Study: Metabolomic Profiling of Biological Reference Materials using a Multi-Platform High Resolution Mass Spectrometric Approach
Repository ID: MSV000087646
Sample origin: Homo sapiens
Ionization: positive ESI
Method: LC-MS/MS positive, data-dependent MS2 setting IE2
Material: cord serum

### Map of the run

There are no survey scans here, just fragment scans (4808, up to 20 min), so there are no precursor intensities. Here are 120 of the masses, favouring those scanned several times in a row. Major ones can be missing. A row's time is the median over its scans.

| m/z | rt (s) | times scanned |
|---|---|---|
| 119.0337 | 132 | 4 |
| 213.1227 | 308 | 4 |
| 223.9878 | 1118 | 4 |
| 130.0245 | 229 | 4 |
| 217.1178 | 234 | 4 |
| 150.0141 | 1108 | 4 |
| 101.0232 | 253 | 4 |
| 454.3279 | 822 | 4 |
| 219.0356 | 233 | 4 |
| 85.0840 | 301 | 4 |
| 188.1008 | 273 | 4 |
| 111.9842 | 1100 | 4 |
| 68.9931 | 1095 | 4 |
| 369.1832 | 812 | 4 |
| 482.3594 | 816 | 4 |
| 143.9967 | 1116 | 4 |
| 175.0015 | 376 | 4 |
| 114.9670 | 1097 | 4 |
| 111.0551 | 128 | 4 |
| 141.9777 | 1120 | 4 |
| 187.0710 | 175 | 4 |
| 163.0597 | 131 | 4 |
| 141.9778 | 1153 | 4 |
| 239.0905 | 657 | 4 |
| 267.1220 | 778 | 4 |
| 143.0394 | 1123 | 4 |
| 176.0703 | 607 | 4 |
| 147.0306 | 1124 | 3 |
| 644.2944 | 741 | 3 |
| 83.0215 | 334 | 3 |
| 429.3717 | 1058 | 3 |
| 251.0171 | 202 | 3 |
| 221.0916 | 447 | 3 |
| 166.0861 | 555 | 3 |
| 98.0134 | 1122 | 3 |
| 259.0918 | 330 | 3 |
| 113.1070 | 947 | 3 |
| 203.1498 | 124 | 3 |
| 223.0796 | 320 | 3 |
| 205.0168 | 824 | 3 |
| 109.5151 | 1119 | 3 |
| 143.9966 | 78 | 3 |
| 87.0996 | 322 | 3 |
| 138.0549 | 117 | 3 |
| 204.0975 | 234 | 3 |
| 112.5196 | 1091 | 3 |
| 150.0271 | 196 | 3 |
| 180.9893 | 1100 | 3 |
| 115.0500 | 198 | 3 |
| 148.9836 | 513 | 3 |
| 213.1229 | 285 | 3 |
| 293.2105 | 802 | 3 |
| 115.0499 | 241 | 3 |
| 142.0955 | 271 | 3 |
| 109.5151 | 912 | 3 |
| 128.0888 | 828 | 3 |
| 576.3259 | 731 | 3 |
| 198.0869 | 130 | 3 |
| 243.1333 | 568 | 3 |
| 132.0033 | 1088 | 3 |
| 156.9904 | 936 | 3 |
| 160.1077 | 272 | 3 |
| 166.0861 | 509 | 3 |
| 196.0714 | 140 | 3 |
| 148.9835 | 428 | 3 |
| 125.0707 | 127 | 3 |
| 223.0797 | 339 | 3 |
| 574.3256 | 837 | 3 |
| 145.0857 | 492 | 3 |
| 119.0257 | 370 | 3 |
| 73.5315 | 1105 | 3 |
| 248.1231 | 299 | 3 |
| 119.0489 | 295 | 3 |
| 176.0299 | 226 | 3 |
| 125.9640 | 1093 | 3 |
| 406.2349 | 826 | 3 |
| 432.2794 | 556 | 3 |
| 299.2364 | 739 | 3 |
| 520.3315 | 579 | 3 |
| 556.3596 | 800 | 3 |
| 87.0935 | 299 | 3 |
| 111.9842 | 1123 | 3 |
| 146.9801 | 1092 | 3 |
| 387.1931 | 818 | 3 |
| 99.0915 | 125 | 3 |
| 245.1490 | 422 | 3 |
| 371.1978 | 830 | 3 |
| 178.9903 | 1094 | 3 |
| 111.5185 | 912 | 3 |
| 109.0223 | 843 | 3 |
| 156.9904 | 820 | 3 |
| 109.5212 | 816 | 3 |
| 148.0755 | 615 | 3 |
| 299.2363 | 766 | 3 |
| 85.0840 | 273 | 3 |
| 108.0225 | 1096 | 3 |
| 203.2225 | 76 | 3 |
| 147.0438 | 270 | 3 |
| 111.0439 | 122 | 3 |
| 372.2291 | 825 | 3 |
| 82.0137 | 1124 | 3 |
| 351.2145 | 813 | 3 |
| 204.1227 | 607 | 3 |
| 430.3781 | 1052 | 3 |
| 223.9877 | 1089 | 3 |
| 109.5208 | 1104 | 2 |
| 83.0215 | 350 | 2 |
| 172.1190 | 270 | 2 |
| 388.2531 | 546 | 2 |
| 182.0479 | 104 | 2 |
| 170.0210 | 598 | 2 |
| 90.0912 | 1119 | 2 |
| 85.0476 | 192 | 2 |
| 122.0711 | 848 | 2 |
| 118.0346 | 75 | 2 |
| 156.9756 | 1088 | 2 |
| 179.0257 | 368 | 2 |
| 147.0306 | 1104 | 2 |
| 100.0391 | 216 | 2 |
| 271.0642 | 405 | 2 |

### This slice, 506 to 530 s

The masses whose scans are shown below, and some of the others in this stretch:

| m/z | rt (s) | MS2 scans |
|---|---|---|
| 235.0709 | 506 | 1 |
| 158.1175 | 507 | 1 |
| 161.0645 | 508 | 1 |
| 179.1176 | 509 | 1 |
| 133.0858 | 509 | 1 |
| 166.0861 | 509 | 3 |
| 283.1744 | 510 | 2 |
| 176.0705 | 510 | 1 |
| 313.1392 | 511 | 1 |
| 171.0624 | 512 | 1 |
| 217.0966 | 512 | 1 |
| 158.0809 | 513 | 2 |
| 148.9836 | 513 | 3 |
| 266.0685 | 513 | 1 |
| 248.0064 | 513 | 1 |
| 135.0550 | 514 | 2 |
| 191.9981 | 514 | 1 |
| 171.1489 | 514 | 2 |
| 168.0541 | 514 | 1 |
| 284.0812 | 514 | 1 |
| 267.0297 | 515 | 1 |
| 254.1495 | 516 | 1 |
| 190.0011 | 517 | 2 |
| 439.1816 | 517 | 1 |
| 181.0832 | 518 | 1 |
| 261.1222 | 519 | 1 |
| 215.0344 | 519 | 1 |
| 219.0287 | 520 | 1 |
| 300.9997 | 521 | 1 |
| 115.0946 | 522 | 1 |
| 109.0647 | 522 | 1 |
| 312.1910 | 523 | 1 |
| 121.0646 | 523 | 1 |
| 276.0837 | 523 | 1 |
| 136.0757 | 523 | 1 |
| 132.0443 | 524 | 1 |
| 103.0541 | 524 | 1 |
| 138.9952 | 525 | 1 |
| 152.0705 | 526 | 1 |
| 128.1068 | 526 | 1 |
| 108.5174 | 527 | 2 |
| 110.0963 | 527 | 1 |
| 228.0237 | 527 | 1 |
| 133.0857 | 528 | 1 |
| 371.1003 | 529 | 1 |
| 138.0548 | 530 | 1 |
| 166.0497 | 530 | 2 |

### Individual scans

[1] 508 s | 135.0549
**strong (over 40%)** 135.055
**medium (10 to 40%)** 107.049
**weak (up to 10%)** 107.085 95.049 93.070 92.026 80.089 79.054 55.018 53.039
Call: Likely formula C7H6N2O ([M+H]+, ion C7H7N2O+).

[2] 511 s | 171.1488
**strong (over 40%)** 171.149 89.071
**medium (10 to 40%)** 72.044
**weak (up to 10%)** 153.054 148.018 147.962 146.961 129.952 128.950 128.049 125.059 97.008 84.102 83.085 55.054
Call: Likely formula C9H18N2O ([M+H]+, ion C9H19N2O+). (p = 0.92).
Assigned peaks: 55.054 C4H7+ | 72.044 C3H6NO+ | 83.085 C6H11+ | 89.071 C3H9N2O+ | 171.149 precursor
Structure candidates for C9H18N2O [M+H]+, most likely first: 0.37 3-Cyclohexyl-1,1-dimethylurea, CN(C)C(=O)NC1CCCCC1 | 0.63 something else

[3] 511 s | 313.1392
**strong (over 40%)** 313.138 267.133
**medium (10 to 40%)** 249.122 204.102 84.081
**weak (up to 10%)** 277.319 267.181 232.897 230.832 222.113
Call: Likely formula C14H20N2O6 ([M+H]+, ion C14H21N2O6+). (p = 0.87). Likely class: Carboxylic acids and derivatives.
Assigned peaks: 84.081 C5H10N+ | 204.102 C12H14NO2+ | 222.113 C12H16NO3+ | 249.122 C13H17N2O3+ | 267.133 C13H19N2O4+ | 313.138 precursor

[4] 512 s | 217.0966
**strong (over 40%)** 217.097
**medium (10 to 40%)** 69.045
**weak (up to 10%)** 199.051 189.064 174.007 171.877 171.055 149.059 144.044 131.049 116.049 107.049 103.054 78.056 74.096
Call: [M+H]+ of C12H12N2O2; best candidate, uncertain: 2-imidazol-1-yl-3-phenylpropanoic acid, O=C(O)C(Cc1ccccc1)n1ccnc1. (p = 0.56).
Assigned peaks: 69.045 C3H5N2+ | 103.054 C8H7+ | 107.049 C7H7O+ | 116.049 C8H6N+ | 131.049 C9H7O+ | 144.044 C9H6NO+ | 149.059 C9H9O2+ | 171.055 C10H7N2O+ | 217.097 precursor
Structure candidates for C12H12N2O2 [M+H]+, most likely first: 0.56 2-imidazol-1-yl-3-phenylpropanoic acid, O=C(O)C(Cc1ccccc1)n1ccnc1 | 0.44 something else

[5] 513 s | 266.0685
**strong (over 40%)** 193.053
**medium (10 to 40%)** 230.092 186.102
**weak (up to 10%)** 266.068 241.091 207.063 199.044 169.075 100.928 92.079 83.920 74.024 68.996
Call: Ion formula probably C12H13ClN3O2+. (p = 0.60).
Assigned peaks: 74.024 C2H4NO2+ | 186.102 C11H12N3+ | 193.053 C10H10ClN2+ | 230.092 C12H12N3O2+ | 266.068 precursor

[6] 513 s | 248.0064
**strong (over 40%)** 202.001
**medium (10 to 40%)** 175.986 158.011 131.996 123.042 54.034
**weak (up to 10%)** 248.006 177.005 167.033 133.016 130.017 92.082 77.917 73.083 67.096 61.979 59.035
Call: Likely formula C7H6ClN3O5 ([M+H]+, ion C7H7ClN3O5+). (p = 0.78).
Assigned peaks: 54.034 C3H4N+ | 123.042 C5H5N3O+• | 130.017 C4H5ClN3+ | 131.996 C3H3ClN3O+ | 158.011 C5H5ClN3O+ | 175.986 C4H3ClN3O3+ | 202.001 C6H5ClN3O3+ | 248.006 precursor

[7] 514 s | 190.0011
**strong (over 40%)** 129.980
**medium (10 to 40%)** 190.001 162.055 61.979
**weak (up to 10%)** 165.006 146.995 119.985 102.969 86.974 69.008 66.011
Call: Likely formula C5H4ClN3O3 ([M+H]+, ion C5H5ClN3O3+). (p = 0.96). Likely class: Diazines.
Assigned peaks: 61.979 CHClN+ | 102.969 C2ClN2O+ | 119.985 C3H3ClNO2+ | 129.980 C3HClN3O+ | 190.001 precursor

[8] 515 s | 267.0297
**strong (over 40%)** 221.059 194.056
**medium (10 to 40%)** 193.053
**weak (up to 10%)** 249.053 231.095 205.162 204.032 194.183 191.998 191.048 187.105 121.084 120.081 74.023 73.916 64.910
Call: Small ions: 74.023 C2H4NO2+.

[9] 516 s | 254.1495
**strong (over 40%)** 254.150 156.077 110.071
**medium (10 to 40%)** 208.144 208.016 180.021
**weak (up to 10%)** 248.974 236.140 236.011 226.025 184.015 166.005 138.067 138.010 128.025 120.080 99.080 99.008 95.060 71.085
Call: [M+H]+ of C12H19N3O3; probably 2-(hexanoylamino)-3-(1H-imidazol-5-yl)propanoic acid, CCCCCC(=O)NC(Cc1cnc[nH]1)C(=O)O or a near isomer. (p = 0.87). Likely class: Carboxylic acids and derivatives.
Assigned peaks: 110.071 C5H8N3+ | 156.077 C6H10N3O2+ | 208.144 C11H18N3O+ | 236.140 C12H18N3O2+ | 254.150 precursor
Structure candidates for C12H19N3O3 [M+H]+, most likely first: 0.36 2-(hexanoylamino)-3-(1H-imidazol-5-yl)propanoic acid, CCCCCC(=O)NC(Cc1cnc[nH]1)C(=O)O | 0.04 His-C6:0, CCCCCC(=O)NC(Cc1ncc[nH]1)C(=O)O | 0.60 something else

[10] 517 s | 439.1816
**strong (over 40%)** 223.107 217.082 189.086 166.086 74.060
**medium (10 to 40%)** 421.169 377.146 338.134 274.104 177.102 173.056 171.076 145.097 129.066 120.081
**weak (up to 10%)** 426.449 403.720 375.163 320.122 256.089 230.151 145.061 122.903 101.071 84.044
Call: Likely formula C19H26N4O8 ([M+H]+, ion C19H27N4O8+). (p = 1.00). Likely class: Polypeptides.
Assigned peaks: 74.060 C3H8NO+ | 84.044 C4H6NO+ | 101.071 C4H9N2O+ | 120.081 C8H10N+ | 129.066 C5H9N2O2+ | 145.061 C5H9N2O3+ | 145.097 C6H13N2O2+ | 166.086 C9H12NO2+ | 171.076 C7H11N2O3+ | 173.056 C6H9N2O4+ | 177.102 C10H13N2O+ | 189.086 C7H13N2O4+ | 217.082 C8H13N2O5+ | 223.107 C11H15N2O3+ | 274.104 C10H16N3O6+ | 320.122 C15H18N3O5+ | 338.134 C15H20N3O6+ | 377.146 C17H21N4O6+ | 421.169 C19H25N4O7+
Structure candidates for C19H26N4O8 [M+H]+, most likely first: 0.24 CC(O)C(N)C(=O)NC(CC(=O)O)C(=O)NCC(=O)NC(Cc1ccccc1)C(=O)O (in silico) | 0.76 something else

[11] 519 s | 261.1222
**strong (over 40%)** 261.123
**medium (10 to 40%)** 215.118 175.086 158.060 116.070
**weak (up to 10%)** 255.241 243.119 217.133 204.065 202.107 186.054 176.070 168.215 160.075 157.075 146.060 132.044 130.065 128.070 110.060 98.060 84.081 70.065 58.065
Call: Likely formula C14H16N2O3 ([M+H]+, ion C14H17N2O3+). (p = 0.88). Likely class: Carboxylic acids and derivatives.
Assigned peaks: 58.065 C3H8N+ | 70.065 C4H8N+ | 84.081 C5H10N+ | 98.060 C5H8NO+ | 110.060 C6H8NO+ | 116.070 C5H10NO2+ | 128.070 C6H10NO2+ | 130.065 C9H8N+ | 132.044 C8H6NO+ | 146.060 C9H8NO+ | 158.060 C10H8NO+ | 160.075 C10H10NO+ | 175.086 C10H11N2O+ | 186.054 C11H8NO2+ | 204.065 C11H10NO3+ | 215.118 C13H15N2O+ | 217.133 C13H17N2O+ | 261.123 precursor
Structure candidates for C14H16N2O3 [M+H]+, most likely first: 0.13 CC1(C)NC(C(=O)O)CC12C(O)=Nc1ccccc12 (in silico) | 0.05 CCC1NC(C(=O)O)CC12C(=O)Nc1ccccc12 (in silico) | 0.82 something else

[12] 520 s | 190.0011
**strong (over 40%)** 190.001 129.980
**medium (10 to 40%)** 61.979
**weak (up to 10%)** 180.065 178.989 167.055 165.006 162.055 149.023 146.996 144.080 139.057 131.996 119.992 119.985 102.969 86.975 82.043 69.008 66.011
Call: Likely formula C5H4ClN3O3 ([M+H]+, ion C5H5ClN3O3+). (p = 0.96). Likely class: Diazines.
Assigned peaks: 61.979 CHClN+ | 102.969 C2ClN2O+ | 119.985 C3H3ClNO2+ | 129.980 C3HClN3O+ | 190.001 precursor

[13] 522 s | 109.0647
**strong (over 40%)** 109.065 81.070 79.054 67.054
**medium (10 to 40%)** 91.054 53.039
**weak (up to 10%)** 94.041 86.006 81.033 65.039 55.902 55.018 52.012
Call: Composition C7H9O+; not identified further. (p = 1.00).
Assigned peaks: 53.039 C4H5+ | 65.039 C5H5+ | 67.054 C5H7+ | 79.054 C6H7+ | 81.033 C5H5O+ | 81.070 C6H9+ | 91.054 C7H7+ | 109.065 precursor

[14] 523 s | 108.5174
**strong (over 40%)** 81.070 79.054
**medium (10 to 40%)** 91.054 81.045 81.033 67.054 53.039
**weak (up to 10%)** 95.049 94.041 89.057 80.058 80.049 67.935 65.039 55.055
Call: No annotation.

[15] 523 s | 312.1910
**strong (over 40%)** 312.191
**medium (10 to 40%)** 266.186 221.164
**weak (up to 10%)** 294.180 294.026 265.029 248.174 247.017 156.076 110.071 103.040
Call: Likely formula C15H25N3O4 ([M+H]+, ion C15H26N3O4+). (p = 0.91). Likely class: Carboxylic acids and derivatives.
Assigned peaks: 103.040 C4H7O3+ | 110.071 C5H8N3+ | 156.076 C6H10N3O2+ | 221.164 C13H21N2O+ | 266.186 C14H24N3O2+ | 294.180 C15H24N3O3+ | 312.191 precursor
Structure candidates for C15H25N3O4 [M+H]+, most likely first: 0.21 CCCCCC1OC(O)CC1n1cnc(CC(N)C(=O)O)c1 | 0.04 3-hydroxynonanoyl histidine, CCCCCCC(O)CC(=O)NC(Cc1cnc[nH]1)C(=O)O (in silico) | 0.75 something else

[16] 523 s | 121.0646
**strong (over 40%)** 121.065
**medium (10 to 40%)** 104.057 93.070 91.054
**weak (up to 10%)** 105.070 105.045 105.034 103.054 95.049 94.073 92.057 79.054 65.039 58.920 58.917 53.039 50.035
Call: Composition C8H9O+; not identified further. (p = 0.99).
Assigned peaks: 53.039 C4H5+ | 65.039 C5H5+ | 79.054 C6H7+ | 91.054 C7H7+ | 93.070 C7H9+ | 95.049 C6H7O+ | 103.054 C8H7+ | 105.034 C7H5O+ | 121.065 precursor

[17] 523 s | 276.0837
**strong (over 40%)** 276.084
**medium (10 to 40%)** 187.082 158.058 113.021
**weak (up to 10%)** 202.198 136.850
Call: Composition C12H15NNaO5+; not identified further. (p = 0.97). Likely class: Carboxylic acids and derivatives. Another ion of the same compound would help confirm this.
Assigned peaks: 113.021 C3H6NaO3+ | 158.058 C8H9NNaO+ | 276.084 precursor

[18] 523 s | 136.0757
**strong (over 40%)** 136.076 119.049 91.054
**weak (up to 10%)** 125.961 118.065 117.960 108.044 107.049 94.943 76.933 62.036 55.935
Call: Composition C8H10NO+; not identified further. (p = 1.00).
Assigned peaks: 91.054 C7H7+ | 119.049 C8H7O+ | 136.076 precursor

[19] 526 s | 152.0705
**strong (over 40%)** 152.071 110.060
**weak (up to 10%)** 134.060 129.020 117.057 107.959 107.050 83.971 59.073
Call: Composition C8H10NO2+; not identified further. (p = 1.00).
Assigned peaks: 107.050 C7H7O+ | 110.060 C6H8NO+ | 134.060 C8H8NO+ | 152.071 precursor

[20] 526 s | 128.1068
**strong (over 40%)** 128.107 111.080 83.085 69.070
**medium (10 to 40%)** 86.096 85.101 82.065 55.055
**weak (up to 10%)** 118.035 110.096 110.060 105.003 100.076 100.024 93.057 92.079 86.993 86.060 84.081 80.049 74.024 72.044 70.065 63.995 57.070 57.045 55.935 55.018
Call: Composition C7H14NO+; not identified further. (p = 1.00).
Assigned peaks: 55.018 C3H3O+ | 55.055 C4H7+ | 57.070 C4H9+ | 69.070 C5H9+ | 82.065 C5H8N+ | 83.085 C6H11+ | 85.101 C6H13+ | 86.060 C4H8NO+ | 86.096 C5H12N+ | 100.076 C5H10NO+ | 110.096 C7H12N+ | 111.080 C7H11O+ | 128.107 precursor

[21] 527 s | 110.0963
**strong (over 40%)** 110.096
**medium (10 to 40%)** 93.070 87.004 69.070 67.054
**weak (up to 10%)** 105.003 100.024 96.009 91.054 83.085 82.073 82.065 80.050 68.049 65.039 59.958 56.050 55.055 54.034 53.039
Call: Composition C7H12N+; not identified further. (p = 1.00). Likely class: Organonitrogen compounds.
Assigned peaks: 53.039 C4H5+ | 54.034 C3H4N+ | 55.055 C4H7+ | 56.050 C3H6N+ | 65.039 C5H5+ | 67.054 C5H7+ | 68.049 C4H6N+ | 69.070 C5H9+ | 80.050 C5H6N+ | 82.065 C5H8N+ | 83.085 C6H11+ | 93.070 C7H9+ | 110.096 precursor

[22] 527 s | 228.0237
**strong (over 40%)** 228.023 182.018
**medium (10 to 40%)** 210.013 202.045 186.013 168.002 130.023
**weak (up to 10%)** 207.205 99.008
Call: Ion formula probably C10H9ClNO3+. The selected precursor is its M+2 isotope peak.

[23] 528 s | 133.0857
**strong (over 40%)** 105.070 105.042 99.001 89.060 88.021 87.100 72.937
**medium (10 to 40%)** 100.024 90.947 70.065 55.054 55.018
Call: Small ions: 89.060 C4H9O2+, 70.065 C4H8N+, 55.054 C4H7+.

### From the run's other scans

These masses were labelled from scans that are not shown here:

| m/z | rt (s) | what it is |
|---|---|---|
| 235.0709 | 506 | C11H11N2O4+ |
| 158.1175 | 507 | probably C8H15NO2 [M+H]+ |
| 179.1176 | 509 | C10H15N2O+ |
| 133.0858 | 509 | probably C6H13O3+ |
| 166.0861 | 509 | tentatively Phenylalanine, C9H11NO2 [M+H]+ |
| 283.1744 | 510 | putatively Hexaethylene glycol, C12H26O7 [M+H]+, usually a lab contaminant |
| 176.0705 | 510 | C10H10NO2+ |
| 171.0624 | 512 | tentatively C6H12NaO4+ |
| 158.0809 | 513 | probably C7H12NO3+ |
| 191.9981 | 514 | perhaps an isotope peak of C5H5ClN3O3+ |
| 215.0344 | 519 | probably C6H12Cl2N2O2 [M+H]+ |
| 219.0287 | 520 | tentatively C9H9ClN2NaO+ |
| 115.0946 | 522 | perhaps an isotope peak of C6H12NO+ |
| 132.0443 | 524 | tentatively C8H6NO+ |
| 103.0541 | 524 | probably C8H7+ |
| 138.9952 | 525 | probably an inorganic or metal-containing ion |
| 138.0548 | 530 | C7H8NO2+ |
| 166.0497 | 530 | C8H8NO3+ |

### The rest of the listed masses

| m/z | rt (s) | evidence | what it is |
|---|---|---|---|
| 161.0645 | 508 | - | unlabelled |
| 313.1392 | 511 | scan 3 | probably C14H20N2O6 [M+H]+ |
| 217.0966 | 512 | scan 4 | tentatively 2-imidazol-1-yl-3-phenylpropanoic acid, C12H12N2O2 [M+H]+ |
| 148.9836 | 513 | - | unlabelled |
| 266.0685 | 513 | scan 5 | tentatively C12H13ClN3O2+ |
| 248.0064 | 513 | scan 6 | probably C7H6ClN3O5 [M+H]+ |
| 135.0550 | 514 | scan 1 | probably C7H6N2O [M+H]+ |
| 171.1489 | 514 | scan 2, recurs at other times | probably C9H18N2O [M+H]+ (perhaps background, or a peak's tail) |
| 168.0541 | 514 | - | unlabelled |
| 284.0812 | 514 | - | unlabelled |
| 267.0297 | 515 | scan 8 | unlabelled |
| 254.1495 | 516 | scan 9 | likely 2-(hexanoylamino)-3-(1H-imidazol-5-yl)propanoic acid or an isomer, C12H19N3O3 [M+H]+ |
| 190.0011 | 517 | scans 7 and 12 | probably C5H4ClN3O3 [M+H]+ |
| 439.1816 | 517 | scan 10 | probably C19H26N4O8 [M+H]+ |
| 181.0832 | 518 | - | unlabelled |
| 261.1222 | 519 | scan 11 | probably C14H16N2O3 [M+H]+ |
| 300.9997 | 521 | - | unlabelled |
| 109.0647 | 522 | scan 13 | C7H9O+ |
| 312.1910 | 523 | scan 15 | probably C15H25N3O4 [M+H]+ |
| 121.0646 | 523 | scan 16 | C8H9O+ |
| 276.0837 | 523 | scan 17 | probably C12H15NNaO5+ |
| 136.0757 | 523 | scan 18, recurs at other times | C8H10NO+ (perhaps background, or a peak's tail) |
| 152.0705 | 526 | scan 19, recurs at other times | C8H10NO2+ (perhaps background, or a peak's tail) |
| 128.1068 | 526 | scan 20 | C7H14NO+ |
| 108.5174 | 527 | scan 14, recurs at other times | unlabelled (perhaps background, or a peak's tail) |
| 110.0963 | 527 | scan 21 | C7H12N+ |
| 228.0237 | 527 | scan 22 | perhaps an isotope peak of C10H9ClNO3+ |
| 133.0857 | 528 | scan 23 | unlabelled |
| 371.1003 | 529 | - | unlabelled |